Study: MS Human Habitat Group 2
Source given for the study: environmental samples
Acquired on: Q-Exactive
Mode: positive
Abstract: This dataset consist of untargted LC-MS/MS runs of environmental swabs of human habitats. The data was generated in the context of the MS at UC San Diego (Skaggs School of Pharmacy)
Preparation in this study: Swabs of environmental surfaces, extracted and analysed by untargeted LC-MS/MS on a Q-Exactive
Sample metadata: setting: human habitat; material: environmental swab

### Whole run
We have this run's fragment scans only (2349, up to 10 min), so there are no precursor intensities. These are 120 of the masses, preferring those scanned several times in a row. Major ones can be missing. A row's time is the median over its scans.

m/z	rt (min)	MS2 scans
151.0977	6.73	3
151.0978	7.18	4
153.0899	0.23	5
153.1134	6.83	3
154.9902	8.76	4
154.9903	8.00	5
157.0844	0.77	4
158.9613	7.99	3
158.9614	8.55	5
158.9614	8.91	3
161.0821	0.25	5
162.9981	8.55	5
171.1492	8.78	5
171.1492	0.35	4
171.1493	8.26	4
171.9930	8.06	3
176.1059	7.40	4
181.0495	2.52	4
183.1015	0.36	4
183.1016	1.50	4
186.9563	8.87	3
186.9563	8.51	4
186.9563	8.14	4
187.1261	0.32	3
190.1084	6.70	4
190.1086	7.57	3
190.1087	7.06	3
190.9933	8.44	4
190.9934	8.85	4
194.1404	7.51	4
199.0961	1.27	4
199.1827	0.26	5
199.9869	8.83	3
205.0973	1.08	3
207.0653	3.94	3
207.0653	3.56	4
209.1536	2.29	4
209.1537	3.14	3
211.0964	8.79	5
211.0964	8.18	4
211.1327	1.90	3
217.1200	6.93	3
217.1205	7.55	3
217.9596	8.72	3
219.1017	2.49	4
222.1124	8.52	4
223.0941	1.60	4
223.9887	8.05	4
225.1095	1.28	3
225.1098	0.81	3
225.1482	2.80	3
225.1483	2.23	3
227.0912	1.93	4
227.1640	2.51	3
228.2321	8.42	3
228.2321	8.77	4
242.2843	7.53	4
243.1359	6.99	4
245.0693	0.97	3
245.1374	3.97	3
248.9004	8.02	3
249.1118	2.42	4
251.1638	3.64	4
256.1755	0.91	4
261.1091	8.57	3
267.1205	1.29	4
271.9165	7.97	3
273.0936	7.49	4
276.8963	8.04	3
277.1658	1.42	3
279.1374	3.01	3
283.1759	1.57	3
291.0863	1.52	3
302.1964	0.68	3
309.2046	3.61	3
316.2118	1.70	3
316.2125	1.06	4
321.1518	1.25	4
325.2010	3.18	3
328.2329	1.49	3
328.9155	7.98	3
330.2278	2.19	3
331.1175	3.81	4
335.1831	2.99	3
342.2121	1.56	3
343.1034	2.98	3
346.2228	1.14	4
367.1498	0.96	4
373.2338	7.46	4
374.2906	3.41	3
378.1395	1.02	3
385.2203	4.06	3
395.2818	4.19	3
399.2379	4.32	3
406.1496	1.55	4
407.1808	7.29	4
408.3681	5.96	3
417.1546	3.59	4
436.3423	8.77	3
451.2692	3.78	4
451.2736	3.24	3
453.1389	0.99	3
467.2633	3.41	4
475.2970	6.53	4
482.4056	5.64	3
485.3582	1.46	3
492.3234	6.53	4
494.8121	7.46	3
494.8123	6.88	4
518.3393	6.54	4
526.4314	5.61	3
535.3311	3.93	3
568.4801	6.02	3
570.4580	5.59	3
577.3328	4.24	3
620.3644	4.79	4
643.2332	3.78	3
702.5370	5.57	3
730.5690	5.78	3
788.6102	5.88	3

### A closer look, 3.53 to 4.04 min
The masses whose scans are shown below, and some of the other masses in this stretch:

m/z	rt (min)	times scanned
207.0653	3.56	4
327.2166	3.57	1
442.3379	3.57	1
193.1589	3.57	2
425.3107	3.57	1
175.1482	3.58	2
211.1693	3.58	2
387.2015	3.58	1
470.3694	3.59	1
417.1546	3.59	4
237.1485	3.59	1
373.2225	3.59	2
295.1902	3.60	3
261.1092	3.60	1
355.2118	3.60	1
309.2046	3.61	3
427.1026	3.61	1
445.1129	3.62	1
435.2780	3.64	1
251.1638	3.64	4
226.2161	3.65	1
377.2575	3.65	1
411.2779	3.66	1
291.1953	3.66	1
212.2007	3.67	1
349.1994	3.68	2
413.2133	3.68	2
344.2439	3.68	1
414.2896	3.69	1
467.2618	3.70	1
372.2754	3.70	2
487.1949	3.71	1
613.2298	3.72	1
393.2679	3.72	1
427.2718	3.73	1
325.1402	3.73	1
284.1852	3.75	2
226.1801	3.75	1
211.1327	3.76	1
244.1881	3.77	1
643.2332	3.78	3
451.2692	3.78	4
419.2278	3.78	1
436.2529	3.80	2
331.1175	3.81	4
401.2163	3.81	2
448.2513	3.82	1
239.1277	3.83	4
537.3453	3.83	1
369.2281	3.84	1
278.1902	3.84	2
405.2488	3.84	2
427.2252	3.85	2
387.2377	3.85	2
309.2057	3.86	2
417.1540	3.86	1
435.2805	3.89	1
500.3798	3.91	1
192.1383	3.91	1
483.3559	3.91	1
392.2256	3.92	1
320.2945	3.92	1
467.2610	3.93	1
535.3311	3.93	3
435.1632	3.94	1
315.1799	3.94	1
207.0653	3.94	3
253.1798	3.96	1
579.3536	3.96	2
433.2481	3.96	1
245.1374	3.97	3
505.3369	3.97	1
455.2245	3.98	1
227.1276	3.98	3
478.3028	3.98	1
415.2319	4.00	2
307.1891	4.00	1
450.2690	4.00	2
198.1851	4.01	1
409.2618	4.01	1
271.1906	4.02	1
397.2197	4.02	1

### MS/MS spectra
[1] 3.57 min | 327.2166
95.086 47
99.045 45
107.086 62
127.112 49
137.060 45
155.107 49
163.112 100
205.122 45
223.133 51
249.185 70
Likely formula C18H30O5 ([M+H]+, ion C18H31O5+).
Peak formulas, by exact mass:
  249.185: C16H25O2+
  223.133: C13H19O3+
  163.112: C11H15O+
  155.107: C9H15O2+
  137.060: C8H9O2+
  127.112: C8H15O+
  107.086: C8H11+
  99.045: C5H7O2+
  95.086: C7H11+

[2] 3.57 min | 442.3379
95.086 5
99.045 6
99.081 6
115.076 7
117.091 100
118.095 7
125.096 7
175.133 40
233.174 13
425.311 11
Likely PPG (7), CC(O)COC(C)COC(C)COC(C)COC(C)COC(C)COC(C)CO or a close isomer (C21H44O8, [M+NH4]+). Likely class: Organooxygen compounds.
Chance of each structure for C21H44O8 [M+NH4]+:
  PPG (7), CC(O)COC(C)COC(C)COC(C)COC(C)COC(C)COC(C)CO: 0.44
  OCCCOCCCOCCCOCCCOCCCOCCCOCCCO: 0.10
  CC(O)COCC(C)OCC(C)OCC(C)OCC(C)OCC(C)OCC(C)O: 0.07
  none of these: 0.39
Peak formulas, by exact mass:
  425.311: C21H45O8+
  233.174: C12H25O4+
  175.133: C9H19O3+
  117.091: C6H13O2+
  115.076: C6H11O2+
  99.081: C6H11O+
  99.045: C5H7O2+
  95.086: C7H11+

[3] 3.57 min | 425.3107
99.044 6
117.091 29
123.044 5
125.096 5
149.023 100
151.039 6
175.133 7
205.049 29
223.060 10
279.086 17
Elutes with scan 2, and the two masses fit one molecule, C21H44O8, as [M+NH4]+ there and [M+H]+ here. The ion is then C21H45O8+.

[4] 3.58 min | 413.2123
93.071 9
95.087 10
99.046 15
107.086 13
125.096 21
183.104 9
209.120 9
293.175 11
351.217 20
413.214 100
Small ions: 107.086 C8H11+.

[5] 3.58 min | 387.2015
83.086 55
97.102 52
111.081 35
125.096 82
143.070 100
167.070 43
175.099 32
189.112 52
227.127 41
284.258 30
Small ions: 143.070 C7H11O3+, 111.081 C7H11O+, 97.102 C7H13+, 83.086 C6H11+.

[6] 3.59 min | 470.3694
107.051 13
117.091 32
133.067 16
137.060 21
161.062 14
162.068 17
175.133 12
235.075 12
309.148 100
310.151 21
Small ions: 117.091 C6H13O2+.

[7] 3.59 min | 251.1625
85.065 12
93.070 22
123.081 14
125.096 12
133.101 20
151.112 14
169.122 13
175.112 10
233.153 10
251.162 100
Neutral losses: H2O to 233.153. Small ions: 169.122 C10H17O2+, 151.112 C10H15O+, 133.101 C10H13+, 85.065 C5H9O+.

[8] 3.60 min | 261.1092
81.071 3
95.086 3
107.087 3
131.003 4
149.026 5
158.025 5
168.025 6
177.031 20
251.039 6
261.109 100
Likely formula C13H18O4 ([M+Na]+, ion C13H18NaO4+).
Peak formulas, by exact mass:
  261.109: precursor
  95.086: C7H11+
  81.071: C6H9+

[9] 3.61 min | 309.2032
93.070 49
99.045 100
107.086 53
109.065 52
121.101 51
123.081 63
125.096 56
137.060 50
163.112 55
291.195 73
Small ions: 109.065 C7H9O+, 107.086 C8H11+, 99.045 C5H7O2+, 93.070 C7H9+.

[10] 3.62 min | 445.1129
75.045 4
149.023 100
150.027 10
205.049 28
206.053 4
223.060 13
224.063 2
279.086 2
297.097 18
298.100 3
Tentative composition C22H21O10+.
Peak formulas, by exact mass:
  297.097: C14H17O7+
  223.060: C11H11O5+
  205.049: C11H9O4+
  149.023: C8H5O3+
  75.045: C3H7O2+

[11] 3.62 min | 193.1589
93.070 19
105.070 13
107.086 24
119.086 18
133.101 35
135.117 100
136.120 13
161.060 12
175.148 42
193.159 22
Likely formula C13H20O ([M+H]+, ion C13H21O+).
Chance of each structure for C13H20O [M+H]+:
  Ionone, CC(=O)C=CC1C(C)=CCCC1(C)C: 0.10
  1-(3-methyl-6-prop-1-en-2-ylcyclohex-2-en-1-yl)propan-2-one, C=C(C)C1CCC(C)=CC1CC(C)=O: 0.05
  pseudoionone, CC(=O)C=CC=C(C)CCC=C(C)C: 0.04
  none of these: 0.81
Peak formulas, by exact mass:
  193.159: precursor
  175.148: C13H19+
  135.117: C10H15+
  133.101: C10H13+
  119.086: C9H11+
  107.086: C8H11+
  105.070: C8H9+
  93.070: C7H9+

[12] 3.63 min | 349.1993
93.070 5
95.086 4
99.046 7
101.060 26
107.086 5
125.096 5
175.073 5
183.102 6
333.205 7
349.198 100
Small ions: 107.086 C8H11+, 101.060 C5H9O2+, 95.086 C7H11+, 93.070 C7H9+. Formula candidates: C20H29O5+, score 0.13.

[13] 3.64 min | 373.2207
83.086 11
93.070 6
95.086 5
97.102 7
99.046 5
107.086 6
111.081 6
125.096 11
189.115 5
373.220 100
Small ions: 111.081 C7H11O+, 107.086 C8H11+, 97.102 C7H13+, 95.086 C7H11+, 93.070 C7H9+, 83.086 C6H11+.

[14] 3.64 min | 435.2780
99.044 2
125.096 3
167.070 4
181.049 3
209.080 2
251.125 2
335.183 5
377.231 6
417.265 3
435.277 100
Small ions: 99.044 C5H7O2+.

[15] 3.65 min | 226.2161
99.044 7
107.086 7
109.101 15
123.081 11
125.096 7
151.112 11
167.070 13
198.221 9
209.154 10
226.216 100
Tentative composition C14H28NO+.
Peak formulas, by exact mass:
  226.216: precursor
  198.221: C13H28N+
  109.101: C8H13+
  107.086: C8H11+

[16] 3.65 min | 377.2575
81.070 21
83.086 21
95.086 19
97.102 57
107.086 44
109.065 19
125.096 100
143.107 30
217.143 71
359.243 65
Small ions: 143.107 C8H15O2+, 109.065 C7H9O+, 107.086 C8H11+, 97.102 C7H13+, 95.086 C7H11+, 83.086 C6H11+, 81.070 C6H9+.

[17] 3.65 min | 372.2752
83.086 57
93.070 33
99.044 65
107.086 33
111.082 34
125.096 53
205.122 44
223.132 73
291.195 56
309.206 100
Small ions: 107.086 C8H11+, 99.044 C5H7O2+, 93.070 C7H9+, 83.086 C6H11+. Formula candidates: C20H38NO5+, score 0.41.

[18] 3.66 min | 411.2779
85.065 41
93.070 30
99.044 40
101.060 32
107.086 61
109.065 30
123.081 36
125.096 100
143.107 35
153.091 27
Small ions: 143.107 C8H15O2+, 109.065 C7H9O+, 107.086 C8H11+, 101.060 C5H9O2+, 99.044 C5H7O2+, 93.070 C7H9+, 85.065 C5H9O+.

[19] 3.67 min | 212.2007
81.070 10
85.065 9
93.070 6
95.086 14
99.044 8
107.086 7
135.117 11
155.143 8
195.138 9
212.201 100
Likely formula C13H25NO ([M+H]+, ion C13H26NO+).
Peak formulas, by exact mass:
  212.201: precursor
  155.143: C10H19O+
  135.117: C10H15+
  107.086: C8H11+
  95.086: C7H11+
  93.070: C7H9+
  85.065: C5H9O+
  81.070: C6H9+

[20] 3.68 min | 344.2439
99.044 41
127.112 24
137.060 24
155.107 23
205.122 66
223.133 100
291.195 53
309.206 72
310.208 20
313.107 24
Likely formula C18H30O5 ([M+NH4]+, ion C18H34NO5+).
Peak formulas, by exact mass:
  309.206: C18H29O4+
  291.195: C18H27O3+
  155.107: C9H15O2+
  137.060: C8H9O2+
  127.112: C8H15O+
  99.044: C5H7O2+

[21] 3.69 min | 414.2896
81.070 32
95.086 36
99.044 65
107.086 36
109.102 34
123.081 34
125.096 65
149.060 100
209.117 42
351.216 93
Small ions: 109.102 C8H13+, 107.086 C8H11+, 99.044 C5H7O2+, 95.086 C7H11+, 81.070 C6H9+.

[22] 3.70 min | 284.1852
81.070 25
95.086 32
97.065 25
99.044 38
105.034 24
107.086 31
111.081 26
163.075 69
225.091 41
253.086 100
Likely formula C15H22O4 ([M+NH4]+, ion C15H26NO4+).
Peak formulas, by exact mass:
  111.081: C7H11O+
  107.086: C8H11+
  105.034: C7H5O+
  99.044: C5H7O2+
  97.065: C6H9O+
  95.086: C7H11+
  81.070: C6H9+

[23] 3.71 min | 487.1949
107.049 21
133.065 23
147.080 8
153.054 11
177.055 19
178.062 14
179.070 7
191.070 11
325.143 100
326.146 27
Neutral losses: C6H10O5 to 325.143. Small ions: 107.049 C7H7O+.

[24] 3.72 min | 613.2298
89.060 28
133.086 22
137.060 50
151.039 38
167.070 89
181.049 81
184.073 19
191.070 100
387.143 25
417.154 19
Tentative composition C32H37O12+.
Peak formulas, by exact mass:
  417.154: C22H25O8+
  387.143: C21H23O7+
  191.070: C11H11O3+
  181.049: C9H9O4+
  167.070: C9H11O3+
  151.039: C8H7O3+
  137.060: C8H9O2+
  133.086: C6H13O3+
  89.060: C4H9O2+

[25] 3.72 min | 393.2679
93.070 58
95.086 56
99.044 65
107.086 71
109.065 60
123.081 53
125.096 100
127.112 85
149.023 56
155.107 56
Small ions: 127.112 C8H15O+, 109.065 C7H9O+, 107.086 C8H11+, 99.044 C5H7O2+, 95.086 C7H11+, 93.070 C7H9+. Formula candidates: C20H41O5S+, score 0.40.

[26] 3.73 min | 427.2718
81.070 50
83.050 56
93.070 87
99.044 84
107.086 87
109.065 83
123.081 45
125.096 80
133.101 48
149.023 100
Small ions: 133.101 C10H13+, 109.065 C7H9O+, 107.086 C8H11+, 99.044 C5H7O2+, 93.070 C7H9+, 83.050 C5H7O+, 81.070 C6H9+.

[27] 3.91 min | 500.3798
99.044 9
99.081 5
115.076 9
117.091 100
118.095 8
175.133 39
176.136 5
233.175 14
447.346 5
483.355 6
[M+NH4]+ of C24H50O9, probably PPG (8), CC(O)COC(C)COC(C)COC(C)COC(C)COC(C)COC(C)COC(C)CO. Likely class: Organooxygen compounds.
Chance of each structure for C24H50O9 [M+NH4]+:
  PPG (8), CC(O)COC(C)COC(C)COC(C)COC(C)COC(C)COC(C)COC(C)CO: 0.74
  OCCCOCCCOCCCOCCCOCCCOCCCOCCCOCCCO: 0.05
  CC(O)COC(C)COC(C)COC(C)COCC(C)OCC(C)OCC(C)OCC(C)O: 0.04
  none of these: 0.17
Peak formulas, by exact mass:
  483.355: C24H51O9+
  233.175: C12H25O4+
  175.133: C9H19O3+
  117.091: C6H13O2+
  115.076: C6H11O2+
  99.081: C6H11O+
  99.044: C5H7O2+

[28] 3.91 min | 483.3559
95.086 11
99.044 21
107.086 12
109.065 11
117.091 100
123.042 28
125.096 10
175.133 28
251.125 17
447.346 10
Small ions: 117.091 C6H13O2+, 109.065 C7H9O+, 107.086 C8H11+, 99.044 C5H7O2+, 95.086 C7H11+. Formula candidates: C23H52N2O6P+, score 0.10.

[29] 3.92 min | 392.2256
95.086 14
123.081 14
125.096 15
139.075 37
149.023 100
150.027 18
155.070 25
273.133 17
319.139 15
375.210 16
Tentative composition C18H34NO8+. A better scan would help confirm this.
Chance of each structure for C18H30O8 [M+NH4]+:
  6-[6-(5-carboxypentanoyloxy)hexoxy]-6-oxohexanoic acid, O=C(O)CCCCC(=O)OCCCCCCOC(=O)CCCCC(=O)O: 0.10
  6-[4-(5-carboxypentanoyloxy)hexoxy]-6-oxohexanoic acid, CCC(CCCOC(=O)CCCCC(=O)O)OC(=O)CCCCC(=O)O: 0.03
  none of these: 0.87
Peak formulas, by exact mass:
  319.139: C14H23O8+
  273.133: C13H21O6+
  155.070: C8H11O3+
  149.023: C8H5O3+
  139.075: C8H11O2+
  95.086: C7H11+

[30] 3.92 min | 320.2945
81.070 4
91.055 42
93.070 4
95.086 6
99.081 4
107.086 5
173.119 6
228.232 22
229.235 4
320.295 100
Tentative composition C21H38NO+.
Chance of each structure:
  Funtumidine, CC(O)C1CCC2C3CCC4CC(N)CCC4(C)C3CCC12C as [M+H]+: 0.07
  benzyl-(2-hydroxydodecyl)-dimethylazanium, CCCCCCCCCCC(O)C[N+](C)(C)Cc1ccccc1 as [M]+: 0.04
  none of these: 0.89
Peak formulas, by exact mass:
  320.295: precursor
  228.232: C14H30NO+
  107.086: C8H11+
  99.081: C6H11O+
  95.086: C7H11+
  93.070: C7H9+
  91.055: C7H7+
  81.070: C6H9+

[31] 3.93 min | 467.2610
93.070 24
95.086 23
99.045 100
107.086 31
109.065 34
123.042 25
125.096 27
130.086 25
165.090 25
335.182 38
Small ions: 130.086 C6H12NO2+, 109.065 C7H9O+, 107.086 C8H11+, 99.045 C5H7O2+, 95.086 C7H11+, 93.070 C7H9+.

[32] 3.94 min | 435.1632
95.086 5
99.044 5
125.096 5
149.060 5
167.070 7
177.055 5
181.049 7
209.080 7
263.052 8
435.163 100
Tentative composition C22H27O9+. Another ion of the same compound would help confirm this.
Peak formulas, by exact mass:
  435.163: precursor
  209.080: C11H13O4+
  181.049: C9H9O4+
  177.055: C10H9O3+
  167.070: C9H11O3+
  149.060: C9H9O2+
  99.044: C5H7O2+
  95.086: C7H11+

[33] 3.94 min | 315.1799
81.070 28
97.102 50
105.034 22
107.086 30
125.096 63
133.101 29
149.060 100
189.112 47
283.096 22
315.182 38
Formula candidates: C16H27O6+, score 0.73. The first would be C16H26O6 as [M+H]+. Assuming C16H27O6+: fragments: 189.112 C9H17O4+, 149.060 C9H9O2+, 133.101 C10H13+, 107.086 C8H11+, 105.034 C7H5O+, 97.102 C7H13+, 81.070 C6H9+.

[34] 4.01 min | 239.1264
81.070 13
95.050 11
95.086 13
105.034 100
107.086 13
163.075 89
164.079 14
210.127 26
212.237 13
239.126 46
Likely formula C13H18O4 ([M+H]+, ion C13H19O4+). Likely class: Benzene and substituted derivatives. A better scan would help confirm this.
Peak formulas, by exact mass:
  239.126: precursor
  163.075: C10H11O2+
  107.086: C8H11+
  105.034: C7H5O+
  95.086: C7H11+
  95.050: C6H7O+
  81.070: C6H9+

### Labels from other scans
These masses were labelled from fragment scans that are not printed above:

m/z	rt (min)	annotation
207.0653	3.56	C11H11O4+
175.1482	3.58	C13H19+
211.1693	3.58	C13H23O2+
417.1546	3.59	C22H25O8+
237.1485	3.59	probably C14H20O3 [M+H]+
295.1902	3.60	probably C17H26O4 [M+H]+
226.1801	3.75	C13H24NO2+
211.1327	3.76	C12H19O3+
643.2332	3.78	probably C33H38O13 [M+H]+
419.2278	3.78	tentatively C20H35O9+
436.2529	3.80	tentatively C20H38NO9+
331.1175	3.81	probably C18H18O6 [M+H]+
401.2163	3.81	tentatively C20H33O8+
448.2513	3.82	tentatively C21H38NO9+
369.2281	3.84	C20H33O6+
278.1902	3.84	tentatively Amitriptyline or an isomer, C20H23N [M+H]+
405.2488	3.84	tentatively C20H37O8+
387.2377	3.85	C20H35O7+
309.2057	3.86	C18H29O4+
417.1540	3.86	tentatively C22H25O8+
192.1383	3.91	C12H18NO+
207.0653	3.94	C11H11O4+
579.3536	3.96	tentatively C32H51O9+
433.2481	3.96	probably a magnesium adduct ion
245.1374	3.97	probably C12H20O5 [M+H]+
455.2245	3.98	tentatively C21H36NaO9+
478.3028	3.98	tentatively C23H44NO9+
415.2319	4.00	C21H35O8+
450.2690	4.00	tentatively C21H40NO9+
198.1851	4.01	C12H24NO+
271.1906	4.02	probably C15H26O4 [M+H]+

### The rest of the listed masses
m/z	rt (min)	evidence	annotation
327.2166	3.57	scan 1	probably C18H30O5 [M+H]+
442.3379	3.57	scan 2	likely PPG (7) or an isomer, C21H44O8 [M+NH4]+, usually a lab contaminant
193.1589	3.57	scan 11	probably C13H20O [M+H]+
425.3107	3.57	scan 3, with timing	probably [M+H]+ of the molecule that gives 442.3379 (likely PPG (7) or an isomer), usually a lab contaminant
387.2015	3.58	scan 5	no label
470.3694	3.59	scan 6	no label
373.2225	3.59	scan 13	no label
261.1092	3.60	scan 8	probably C13H18O4 [M+Na]+
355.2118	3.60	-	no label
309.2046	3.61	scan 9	no label
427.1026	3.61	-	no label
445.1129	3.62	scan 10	tentatively C22H21O10+
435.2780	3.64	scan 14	no label
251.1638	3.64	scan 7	no label
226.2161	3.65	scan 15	tentatively C14H28NO+
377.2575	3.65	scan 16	no label
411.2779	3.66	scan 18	no label
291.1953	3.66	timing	probably [M+H-2H2O]+ of the molecule that gives 344.2439 (C18H30O5)
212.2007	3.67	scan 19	probably C13H25NO [M+H]+
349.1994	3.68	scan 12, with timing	probably [M+Na]+ of the molecule that gives 344.2439 (C18H30O5)
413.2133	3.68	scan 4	no label
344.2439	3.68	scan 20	probably C18H30O5 [M+NH4]+
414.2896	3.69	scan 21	no label
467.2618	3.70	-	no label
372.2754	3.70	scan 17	no label
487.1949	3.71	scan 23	no label
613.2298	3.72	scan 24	tentatively C32H37O12+
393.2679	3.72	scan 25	no label
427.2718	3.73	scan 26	no label
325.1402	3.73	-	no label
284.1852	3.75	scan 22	probably C15H22O4 [M+NH4]+
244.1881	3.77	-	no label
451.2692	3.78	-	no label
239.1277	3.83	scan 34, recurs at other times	probably C13H18O4 [M+H]+ (perhaps background, or a peak's tail)
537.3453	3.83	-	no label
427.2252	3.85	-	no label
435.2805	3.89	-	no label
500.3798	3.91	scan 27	likely PPG (8), C24H50O9 [M+NH4]+, usually a lab contaminant
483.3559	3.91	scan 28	no label
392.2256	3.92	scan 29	tentatively C18H34NO8+
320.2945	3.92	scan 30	tentatively C21H38NO+
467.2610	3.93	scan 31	no label
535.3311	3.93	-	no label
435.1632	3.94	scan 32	tentatively C22H27O9+
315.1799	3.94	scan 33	no label
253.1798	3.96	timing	probably [M+H-H2O]+ of the molecule that gives 271.1906 (C15H26O4)
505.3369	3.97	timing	probably [M+Na]+ of the molecule that gives 500.3798 (likely PPG (8)), usually a lab contaminant
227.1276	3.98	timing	probably [M+H-H2O]+ of the molecule that gives 245.1374 (C12H20O5)
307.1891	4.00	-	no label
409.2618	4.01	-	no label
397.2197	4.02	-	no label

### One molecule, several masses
- At 3.57 min, 2 masses probably come from one molecule, likely PPG (7) or an isomer (C21H44O8), usually a lab contaminant: 442.3379 [M+NH4]+ and 425.3107 [M+H]+.
- At 3.68 min, 3 masses probably come from one molecule, C18H30O5: 344.2439 [M+NH4]+, 349.1994 [M+Na]+ and 291.1953 [M+H-2H2O]+.
- At 3.91 min, 2 masses probably come from one molecule, likely PPG (8) (C24H50O9), usually a lab contaminant: 500.3798 [M+NH4]+ and 505.3369 [M+Na]+.
- At 3.97 min, 2 masses probably come from one molecule, C12H20O5: 245.1374 [M+H]+ and 227.1276 [M+H-H2O]+.
- At 4.02 min, 2 masses probably come from one molecule, C15H26O4: 271.1906 [M+H]+ and 253.1798 [M+H-H2O]+.